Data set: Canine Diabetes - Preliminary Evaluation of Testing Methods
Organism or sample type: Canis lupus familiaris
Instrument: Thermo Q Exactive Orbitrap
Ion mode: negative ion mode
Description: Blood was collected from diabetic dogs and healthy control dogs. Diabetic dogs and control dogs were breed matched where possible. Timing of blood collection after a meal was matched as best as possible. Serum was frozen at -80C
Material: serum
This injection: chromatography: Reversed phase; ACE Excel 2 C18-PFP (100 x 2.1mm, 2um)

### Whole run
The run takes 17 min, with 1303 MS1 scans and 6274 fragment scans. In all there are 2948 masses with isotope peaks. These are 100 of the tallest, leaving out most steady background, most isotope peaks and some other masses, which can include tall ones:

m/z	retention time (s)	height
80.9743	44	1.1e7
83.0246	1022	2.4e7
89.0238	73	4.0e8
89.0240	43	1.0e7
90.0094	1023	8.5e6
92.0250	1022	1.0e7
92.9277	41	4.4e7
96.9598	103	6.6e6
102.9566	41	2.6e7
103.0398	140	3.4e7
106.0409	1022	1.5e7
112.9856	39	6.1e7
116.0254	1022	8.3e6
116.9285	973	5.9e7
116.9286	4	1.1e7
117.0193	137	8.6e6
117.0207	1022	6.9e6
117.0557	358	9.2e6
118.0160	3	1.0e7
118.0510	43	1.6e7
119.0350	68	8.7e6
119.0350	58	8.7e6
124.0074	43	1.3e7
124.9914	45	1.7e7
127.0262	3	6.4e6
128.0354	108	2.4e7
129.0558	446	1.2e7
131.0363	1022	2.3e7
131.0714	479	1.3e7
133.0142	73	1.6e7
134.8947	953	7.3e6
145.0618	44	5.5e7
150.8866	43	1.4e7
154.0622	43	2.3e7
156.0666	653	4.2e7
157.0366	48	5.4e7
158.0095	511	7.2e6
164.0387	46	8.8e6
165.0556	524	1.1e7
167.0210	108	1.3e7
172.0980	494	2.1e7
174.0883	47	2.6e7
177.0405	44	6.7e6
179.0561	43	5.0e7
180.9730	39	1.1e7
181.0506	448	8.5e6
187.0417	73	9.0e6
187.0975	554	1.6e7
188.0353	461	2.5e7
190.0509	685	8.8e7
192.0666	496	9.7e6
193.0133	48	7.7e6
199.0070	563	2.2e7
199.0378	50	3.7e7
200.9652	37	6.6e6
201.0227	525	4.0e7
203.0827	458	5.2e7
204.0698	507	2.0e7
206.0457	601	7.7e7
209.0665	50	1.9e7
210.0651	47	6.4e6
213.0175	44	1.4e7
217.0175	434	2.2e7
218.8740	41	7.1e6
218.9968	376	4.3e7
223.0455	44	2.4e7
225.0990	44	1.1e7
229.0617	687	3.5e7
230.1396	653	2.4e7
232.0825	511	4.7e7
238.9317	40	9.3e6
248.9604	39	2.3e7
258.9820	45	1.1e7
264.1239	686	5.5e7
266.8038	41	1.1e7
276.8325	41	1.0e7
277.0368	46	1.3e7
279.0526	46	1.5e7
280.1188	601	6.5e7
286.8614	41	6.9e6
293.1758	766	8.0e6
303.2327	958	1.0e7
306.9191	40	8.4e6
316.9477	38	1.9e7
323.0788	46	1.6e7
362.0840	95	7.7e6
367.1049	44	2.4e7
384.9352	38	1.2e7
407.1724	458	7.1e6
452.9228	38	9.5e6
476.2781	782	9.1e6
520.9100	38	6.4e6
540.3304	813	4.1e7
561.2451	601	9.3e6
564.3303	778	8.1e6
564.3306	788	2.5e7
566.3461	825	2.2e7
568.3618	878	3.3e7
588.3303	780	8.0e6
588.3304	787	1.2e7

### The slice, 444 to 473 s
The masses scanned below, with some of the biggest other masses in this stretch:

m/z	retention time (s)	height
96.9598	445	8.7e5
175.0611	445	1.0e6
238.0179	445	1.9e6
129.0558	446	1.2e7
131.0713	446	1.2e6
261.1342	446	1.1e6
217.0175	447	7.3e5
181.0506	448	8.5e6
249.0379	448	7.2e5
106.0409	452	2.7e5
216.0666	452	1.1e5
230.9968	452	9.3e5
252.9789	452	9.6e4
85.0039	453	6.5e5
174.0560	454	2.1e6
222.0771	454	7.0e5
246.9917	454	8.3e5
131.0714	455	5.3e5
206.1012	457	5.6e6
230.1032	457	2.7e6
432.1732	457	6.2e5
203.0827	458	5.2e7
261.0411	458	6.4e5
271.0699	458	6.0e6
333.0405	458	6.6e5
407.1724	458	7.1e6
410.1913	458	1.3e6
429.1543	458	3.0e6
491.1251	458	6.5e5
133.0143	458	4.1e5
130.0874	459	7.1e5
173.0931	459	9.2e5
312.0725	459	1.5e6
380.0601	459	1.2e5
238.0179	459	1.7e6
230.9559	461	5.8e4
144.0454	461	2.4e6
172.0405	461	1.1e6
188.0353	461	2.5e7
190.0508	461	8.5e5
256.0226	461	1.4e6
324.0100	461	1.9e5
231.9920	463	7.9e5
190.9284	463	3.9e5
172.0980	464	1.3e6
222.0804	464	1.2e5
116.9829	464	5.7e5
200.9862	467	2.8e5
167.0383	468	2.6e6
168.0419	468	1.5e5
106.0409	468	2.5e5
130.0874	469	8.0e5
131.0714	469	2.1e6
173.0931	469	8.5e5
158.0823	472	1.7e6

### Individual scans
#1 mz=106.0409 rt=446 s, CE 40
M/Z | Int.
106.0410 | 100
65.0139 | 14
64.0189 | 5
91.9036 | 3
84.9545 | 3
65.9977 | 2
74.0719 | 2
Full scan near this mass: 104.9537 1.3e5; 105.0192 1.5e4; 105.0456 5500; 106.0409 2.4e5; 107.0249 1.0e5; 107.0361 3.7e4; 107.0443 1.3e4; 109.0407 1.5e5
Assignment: C5H4N3-; most likely C5H5N3 as [M-H]-. No structure assigned. Estimated probability 0.86.
Assigned peaks: 106.0410 C5H4N3- precursor; 65.0139 C3HN2- (loss of C2H3N); 64.0189 C4H2N- (loss of CH2N2)
Ranked candidates for C5H5N3 [M-H]-: 5H-imidazo[1,2-b]pyrazole, c1cn2[nH]ccc2n1, p=0.12; none of these, p=0.88

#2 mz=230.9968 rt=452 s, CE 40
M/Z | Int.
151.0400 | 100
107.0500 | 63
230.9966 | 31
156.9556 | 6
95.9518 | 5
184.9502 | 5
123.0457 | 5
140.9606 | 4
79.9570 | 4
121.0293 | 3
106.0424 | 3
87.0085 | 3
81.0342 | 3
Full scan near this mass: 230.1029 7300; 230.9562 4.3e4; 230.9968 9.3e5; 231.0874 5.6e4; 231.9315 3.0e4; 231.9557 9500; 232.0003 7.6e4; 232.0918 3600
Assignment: [M-H]- of C8H8O6S; a weak lead is 2-[4-(sulfooxy)phenyl]acetic acid, O=C(O)Cc1ccc(OS(=O)(=O)O)cc1 or something close to it. Estimated probability 0.52.
Assigned peaks: 230.9966 C8H7O6S- precursor; 151.0400 C8H7O3- (loss of SO3); 123.0457 C7H7O2-; 107.0500 C7H7O-
Ranked candidates for C8H8O6S [M-H]-: 2-[4-(sulfooxy)phenyl]acetic acid, O=C(O)Cc1ccc(OS(=O)(=O)O)cc1, p=0.41; 2-Hydroxyphenylacetic acid sulfate, O=C(O)Cc1ccccc1OS(=O)(=O)O, p=0.03; none of these, p=0.56

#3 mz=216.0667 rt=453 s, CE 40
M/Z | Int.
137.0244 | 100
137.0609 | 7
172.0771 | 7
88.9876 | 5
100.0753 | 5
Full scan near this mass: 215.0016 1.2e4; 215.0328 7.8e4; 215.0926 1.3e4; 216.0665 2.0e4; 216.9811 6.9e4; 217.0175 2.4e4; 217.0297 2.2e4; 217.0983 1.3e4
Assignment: C12H10NO3-; most likely C12H11NO3 as [M-H]-. No structure assigned. Estimated probability 0.72.
Assigned peaks: 172.0771 C11H10NO- (loss of CO2); 137.0244 C7H5O3- (loss of C5H5N)

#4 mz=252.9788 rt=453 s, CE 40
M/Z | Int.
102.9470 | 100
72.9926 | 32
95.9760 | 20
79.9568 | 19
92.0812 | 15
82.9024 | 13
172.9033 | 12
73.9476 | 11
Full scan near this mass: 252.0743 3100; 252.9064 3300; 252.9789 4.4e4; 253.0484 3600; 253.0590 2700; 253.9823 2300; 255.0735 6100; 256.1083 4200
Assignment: Elutes with scan 2, and together they fit one molecule, C8H8O6S, as [M-H]- there and [M+Na-2H]- here. The ion is then C8H6NaO6S-.
Assigned peaks: 102.9470 NaO3S-; 72.9926 C2HO3-

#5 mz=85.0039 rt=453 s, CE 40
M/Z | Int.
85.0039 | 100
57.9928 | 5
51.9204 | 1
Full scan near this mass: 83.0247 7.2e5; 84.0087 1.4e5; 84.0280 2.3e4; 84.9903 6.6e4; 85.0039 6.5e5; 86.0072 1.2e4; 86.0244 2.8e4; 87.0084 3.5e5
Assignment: C2HN2O2-; most likely C2H2N2O2 as [M-H]-. No structure assigned. Estimated probability 0.92.
Assigned peaks: 85.0039 C2HN2O2- precursor; 57.9928 CNO2- (loss of HCN)

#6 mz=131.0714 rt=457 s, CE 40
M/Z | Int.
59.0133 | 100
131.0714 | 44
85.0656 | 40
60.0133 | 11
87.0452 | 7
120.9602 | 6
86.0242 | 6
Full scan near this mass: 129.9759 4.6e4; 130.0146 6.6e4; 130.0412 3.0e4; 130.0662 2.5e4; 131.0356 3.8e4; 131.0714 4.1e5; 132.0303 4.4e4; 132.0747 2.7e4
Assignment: Composition C6H11O3-; not identified further. Estimated probability 1.00.
Assigned peaks: 131.0714 C6H11O3- precursor; 87.0452 C4H7O2- (loss of C2H4O); 85.0656 C5H9O- (loss of CH2O2); 59.0133 C2H3O2- (loss of C4H8O)

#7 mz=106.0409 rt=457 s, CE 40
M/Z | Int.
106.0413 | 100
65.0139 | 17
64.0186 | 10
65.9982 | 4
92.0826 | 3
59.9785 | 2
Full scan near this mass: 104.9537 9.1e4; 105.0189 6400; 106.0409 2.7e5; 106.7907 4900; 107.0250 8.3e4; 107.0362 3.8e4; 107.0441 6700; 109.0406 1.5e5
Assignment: C5H4N3-; most likely C5H5N3 as [M-H]-. No structure assigned. Estimated probability 0.97.
Assigned peaks: 106.0413 C5H4N3- precursor; 65.0139 C3HN2- (loss of C2H3N); 64.0186 C4H2N- (loss of CH2N2)
Ranked candidates for C5H5N3 [M-H]-: 2-(1-aminoethylidene)propanedinitrile, CC(N)=C(C#N)C#N, p=0.06; CC(CC#N)=NC#N (in silico), p=0.05; none of these, p=0.89

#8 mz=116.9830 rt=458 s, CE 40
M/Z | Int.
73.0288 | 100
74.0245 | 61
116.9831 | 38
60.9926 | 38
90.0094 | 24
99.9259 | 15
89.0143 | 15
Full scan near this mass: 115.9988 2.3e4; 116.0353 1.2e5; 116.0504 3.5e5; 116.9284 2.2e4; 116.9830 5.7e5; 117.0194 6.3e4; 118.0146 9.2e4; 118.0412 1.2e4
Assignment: Best ion formula, uncertain: C3HO5-.

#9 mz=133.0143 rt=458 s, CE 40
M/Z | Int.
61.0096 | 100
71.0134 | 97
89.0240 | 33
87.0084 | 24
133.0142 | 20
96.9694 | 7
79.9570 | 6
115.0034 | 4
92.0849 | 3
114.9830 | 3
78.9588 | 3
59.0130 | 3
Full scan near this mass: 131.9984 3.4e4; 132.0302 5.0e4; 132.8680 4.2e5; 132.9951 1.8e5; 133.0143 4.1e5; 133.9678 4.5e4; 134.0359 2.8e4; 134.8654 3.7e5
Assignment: Composition C4H5O5-; not identified further. Estimated probability 1.00. The spectrum may be mixed.
Assigned peaks: 133.0142 C4H5O5- precursor; 115.0034 C4H3O4- (loss of H2O); 89.0240 C3H5O3- (loss of CO2); 87.0084 C3H3O3- (loss of CH2O2); 71.0134 C3H3O2- (loss of CH2O3)

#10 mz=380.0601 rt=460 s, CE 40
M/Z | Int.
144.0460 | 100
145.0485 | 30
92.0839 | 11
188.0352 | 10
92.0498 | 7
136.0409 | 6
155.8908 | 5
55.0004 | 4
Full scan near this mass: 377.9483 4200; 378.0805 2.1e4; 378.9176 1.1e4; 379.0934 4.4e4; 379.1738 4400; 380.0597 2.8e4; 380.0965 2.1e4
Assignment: C14H15NNaO10-; most likely C13H15NO8 as [M-H+HCOONa]-. No structure assigned. This ion alone may not settle the call. Estimated probability 0.75.
Assigned peaks: 188.0352 C10H6NO3-; 144.0460 C9H6NO-; 136.0409 C7H6NO2-; 92.0498 C6H6N-

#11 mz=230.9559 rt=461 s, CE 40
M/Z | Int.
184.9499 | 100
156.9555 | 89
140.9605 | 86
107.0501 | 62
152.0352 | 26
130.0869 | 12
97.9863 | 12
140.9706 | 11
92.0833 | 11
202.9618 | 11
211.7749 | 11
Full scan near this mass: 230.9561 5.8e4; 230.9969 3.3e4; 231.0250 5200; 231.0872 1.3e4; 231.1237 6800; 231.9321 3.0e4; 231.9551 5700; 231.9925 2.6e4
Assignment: Likely inorganic or metal-containing ion. Estimated probability 0.80. The spectrum may be mixed.

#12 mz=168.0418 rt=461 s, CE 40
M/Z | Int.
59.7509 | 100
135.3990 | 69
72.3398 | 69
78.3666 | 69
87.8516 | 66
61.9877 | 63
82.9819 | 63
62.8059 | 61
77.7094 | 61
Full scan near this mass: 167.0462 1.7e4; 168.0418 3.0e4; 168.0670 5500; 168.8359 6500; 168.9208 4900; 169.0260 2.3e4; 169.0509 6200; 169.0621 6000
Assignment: Best ion formula, uncertain: C5H11O4S-. The selected precursor is its M+1 isotope peak.

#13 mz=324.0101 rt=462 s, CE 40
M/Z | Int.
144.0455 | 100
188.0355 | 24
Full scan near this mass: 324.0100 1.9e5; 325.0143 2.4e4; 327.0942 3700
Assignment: No confident match or formula.

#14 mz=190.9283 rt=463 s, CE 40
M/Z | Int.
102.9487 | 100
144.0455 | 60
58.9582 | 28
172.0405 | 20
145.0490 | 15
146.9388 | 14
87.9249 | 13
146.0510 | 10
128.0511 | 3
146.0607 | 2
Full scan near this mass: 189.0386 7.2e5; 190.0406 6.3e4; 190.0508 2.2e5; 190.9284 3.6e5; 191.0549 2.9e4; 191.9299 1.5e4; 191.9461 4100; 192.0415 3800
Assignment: Likely inorganic or metal-containing ion. A better scan would help confirm this. Estimated probability 0.78.

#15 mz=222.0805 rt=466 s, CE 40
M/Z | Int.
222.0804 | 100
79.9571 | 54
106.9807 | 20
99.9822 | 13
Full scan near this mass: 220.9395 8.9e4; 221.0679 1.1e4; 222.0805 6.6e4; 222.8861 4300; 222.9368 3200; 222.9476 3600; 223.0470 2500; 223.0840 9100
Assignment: C8H16NO4S-; most likely C8H17NO4S as [M-H]-. No structure assigned. Estimated probability 0.91.
Assigned peaks: 222.0804 C8H16NO4S- precursor; 106.9807 C2H3O3S-
Ranked candidates for C8H17NO4S [M-H]-: hexanoyltaurine, CCCCCC(=O)NCCS(=O)(=O)O, p=0.30; none of these, p=0.70

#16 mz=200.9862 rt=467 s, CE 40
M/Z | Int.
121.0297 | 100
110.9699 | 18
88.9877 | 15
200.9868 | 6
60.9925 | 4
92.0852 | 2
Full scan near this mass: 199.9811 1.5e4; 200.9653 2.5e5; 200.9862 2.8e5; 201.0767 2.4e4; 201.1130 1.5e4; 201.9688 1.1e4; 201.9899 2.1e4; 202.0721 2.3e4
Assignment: C7H5O5S-; most likely C7H6O5S as [M-H]-. No structure assigned. Estimated probability 0.99.
Assigned peaks: 200.9868 C7H5O5S- precursor; 121.0297 C7H5O2- (loss of SO3); 88.9877 C2HO4-
Ranked candidates for C7H6O5S [M-H]-: benzoic acid sulfate, O=C(OS(=O)(=O)O)c1ccccc1, p=0.13; O=Cc1cccc(OS(=O)(=O)O)c1, p=0.04; none of these, p=0.83

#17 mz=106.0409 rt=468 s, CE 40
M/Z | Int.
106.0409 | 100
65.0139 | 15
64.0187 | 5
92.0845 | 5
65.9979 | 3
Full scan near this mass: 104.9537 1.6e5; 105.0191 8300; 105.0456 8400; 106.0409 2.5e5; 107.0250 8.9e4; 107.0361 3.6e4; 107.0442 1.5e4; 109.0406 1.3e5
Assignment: C5H4N3-; most likely C5H5N3 as [M-H]-. No structure assigned. Estimated probability 0.97.
Assigned peaks: 106.0409 C5H4N3- precursor; 65.0139 C3HN2- (loss of C2H3N); 64.0187 C4H2N- (loss of CH2N2)
Ranked candidates for C5H5N3 [M-H]-: 2-(1-aminoethylidene)propanedinitrile, CC(N)=C(C#N)C#N, p=0.06; CC(CC#N)=NC#N (in silico), p=0.05; none of these, p=0.89

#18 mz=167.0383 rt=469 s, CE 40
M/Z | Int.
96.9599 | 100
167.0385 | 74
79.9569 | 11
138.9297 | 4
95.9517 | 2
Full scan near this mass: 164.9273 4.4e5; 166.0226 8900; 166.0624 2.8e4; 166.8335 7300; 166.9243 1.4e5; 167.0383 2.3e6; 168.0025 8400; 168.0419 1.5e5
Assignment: C5H11O4S-; most likely C5H12O4S as [M-H]-. No structure assigned. Estimated probability 0.99.
Assigned peaks: 167.0385 C5H11O4S- precursor; 96.9599 HO4S- (loss of C5H10)
Ranked candidates for C5H12O4S [M-H]-: 1-pentanol sulfate, CCCCCOS(=O)(=O)O, p=0.13; none of these, p=0.87

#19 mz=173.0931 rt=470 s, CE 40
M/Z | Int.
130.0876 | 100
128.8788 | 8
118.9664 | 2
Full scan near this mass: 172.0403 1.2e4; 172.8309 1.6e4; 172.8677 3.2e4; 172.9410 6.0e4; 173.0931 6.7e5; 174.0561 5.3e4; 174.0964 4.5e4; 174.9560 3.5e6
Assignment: C7H13N2O3-; most likely C7H14N2O3 as [M-H]-. No structure assigned. Estimated probability 0.98.
Assigned peaks: 130.0876 C6H12NO2- (loss of HNCO)
Ranked candidates for C7H14N2O3 [M-H]-: CC(C)CC(NC(N)=O)C(=O)O, p=0.06; 2-(carbamoylamino)-3-methylpentanoic acid, CCC(C)C(NC(N)=O)C(=O)O, p=0.04; none of these, p=0.90

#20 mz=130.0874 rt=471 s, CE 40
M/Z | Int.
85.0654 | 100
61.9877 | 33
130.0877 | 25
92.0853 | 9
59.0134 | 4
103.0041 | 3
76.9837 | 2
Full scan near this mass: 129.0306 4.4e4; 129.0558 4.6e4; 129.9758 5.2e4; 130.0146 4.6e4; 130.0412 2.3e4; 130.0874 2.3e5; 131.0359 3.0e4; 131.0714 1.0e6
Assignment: Elutes with scan 19, which has this ion among its fragments, so it may be a piece broken off in the ion source. Without that clue: Composition C6H12NO2-; not identified further. Estimated probability 1.00.
Assigned peaks: 130.0877 C6H12NO2- precursor; 85.0654 C5H9O- (loss of CH3NO)

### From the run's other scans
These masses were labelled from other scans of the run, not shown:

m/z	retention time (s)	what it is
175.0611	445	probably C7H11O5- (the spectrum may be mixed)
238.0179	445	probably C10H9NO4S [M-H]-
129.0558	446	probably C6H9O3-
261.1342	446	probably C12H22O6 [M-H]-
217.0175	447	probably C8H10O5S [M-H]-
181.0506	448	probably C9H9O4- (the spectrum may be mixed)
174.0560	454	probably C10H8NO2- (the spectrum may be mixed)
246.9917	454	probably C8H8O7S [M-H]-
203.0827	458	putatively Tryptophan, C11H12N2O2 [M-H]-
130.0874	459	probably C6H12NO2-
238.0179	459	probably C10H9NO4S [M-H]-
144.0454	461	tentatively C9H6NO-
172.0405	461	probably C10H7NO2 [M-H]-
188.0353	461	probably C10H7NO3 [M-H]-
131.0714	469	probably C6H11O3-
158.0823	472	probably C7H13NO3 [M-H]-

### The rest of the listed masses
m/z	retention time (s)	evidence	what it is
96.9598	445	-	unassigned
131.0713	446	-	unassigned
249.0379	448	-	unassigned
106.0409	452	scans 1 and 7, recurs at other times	probably C5H5N3 [M-H]- (perhaps background, or a peak's tail)
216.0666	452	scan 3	probably C12H11NO3 [M-H]-
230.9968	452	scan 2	tentatively 2-[4-(sulfooxy)phenyl]acetic acid or an isomer, C8H8O6S [M-H]-
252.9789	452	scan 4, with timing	probably [M+Na-2H]- of the molecule that gives 230.9968 (tentatively 2-[4-(sulfooxy)phenyl]acetic acid or an isomer)
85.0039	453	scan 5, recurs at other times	probably C2H2N2O2 [M-H]- (perhaps background, or a peak's tail)
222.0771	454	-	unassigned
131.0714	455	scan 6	C6H11O3-
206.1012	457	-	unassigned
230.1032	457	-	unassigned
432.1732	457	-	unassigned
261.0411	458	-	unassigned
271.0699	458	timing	probably [M-H+HCOONa]- of the molecule that gives 203.0827 (putatively Tryptophan)
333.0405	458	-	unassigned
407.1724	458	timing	probably [2M-H]- of the molecule that gives 203.0827 (putatively Tryptophan)
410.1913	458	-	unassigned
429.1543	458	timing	probably [2M+Na-2H]- of the molecule that gives 203.0827 (putatively Tryptophan)
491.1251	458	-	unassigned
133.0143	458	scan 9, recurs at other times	C4H5O5- (the spectrum may be mixed) (perhaps background, or a peak's tail)
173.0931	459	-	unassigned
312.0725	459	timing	probably [M-H]- of the molecule that gives 380.0601 (C13H15NO8)
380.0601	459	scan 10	probably C13H15NO8 [M-H+HCOONa]-
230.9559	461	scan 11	probably an inorganic or metal-containing ion
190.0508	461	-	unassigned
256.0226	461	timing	probably [M-H+HCOONa]- of the molecule that gives 188.0353 (C10H7NO3)
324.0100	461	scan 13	unassigned
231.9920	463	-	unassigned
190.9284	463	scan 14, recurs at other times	probably an inorganic or metal-containing ion (perhaps background, or a peak's tail)
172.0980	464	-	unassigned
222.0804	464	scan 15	probably C8H17NO4S [M-H]-
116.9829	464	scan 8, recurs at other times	tentatively C3HO5- (perhaps background, or a peak's tail)
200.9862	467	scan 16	probably C7H6O5S [M-H]-
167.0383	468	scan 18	probably C5H12O4S [M-H]-
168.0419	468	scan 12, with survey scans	probably an isotope peak of 167.0383
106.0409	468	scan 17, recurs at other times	probably C5H5N3 [M-H]- (perhaps background, or a peak's tail)
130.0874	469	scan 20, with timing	C6H12NO2-, probably an in-source fragment of the molecule that gives 173.0931 (C7H14N2O3)
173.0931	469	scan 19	probably C7H14N2O3 [M-H]-

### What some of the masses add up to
- At 452 s, 2 masses probably come from one molecule, tentatively 2-[4-(sulfooxy)phenyl]acetic acid or an isomer (C8H8O6S): 230.9968 [M-H]- and 252.9789 [M+Na-2H]-.
- At 458 s, 4 masses probably come from one molecule, putatively Tryptophan (C11H12N2O2): 203.0827 [M-H]-, 271.0699 [M-H+HCOONa]-, 407.1724 [2M-H]- and 429.1543 [2M+Na-2H]-.
- At 459 s, 2 masses probably come from one molecule, C13H15NO8: 380.0601 [M-H+HCOONa]- and 312.0725 [M-H]-.
- At 461 s, 2 masses probably come from one molecule, C10H7NO3: 188.0353 [M-H]- and 256.0226 [M-H+HCOONa]-.
- At 469 s, 2 masses probably come from one molecule, C7H14N2O3: 173.0931 [M-H]- and 130.0874 fragment.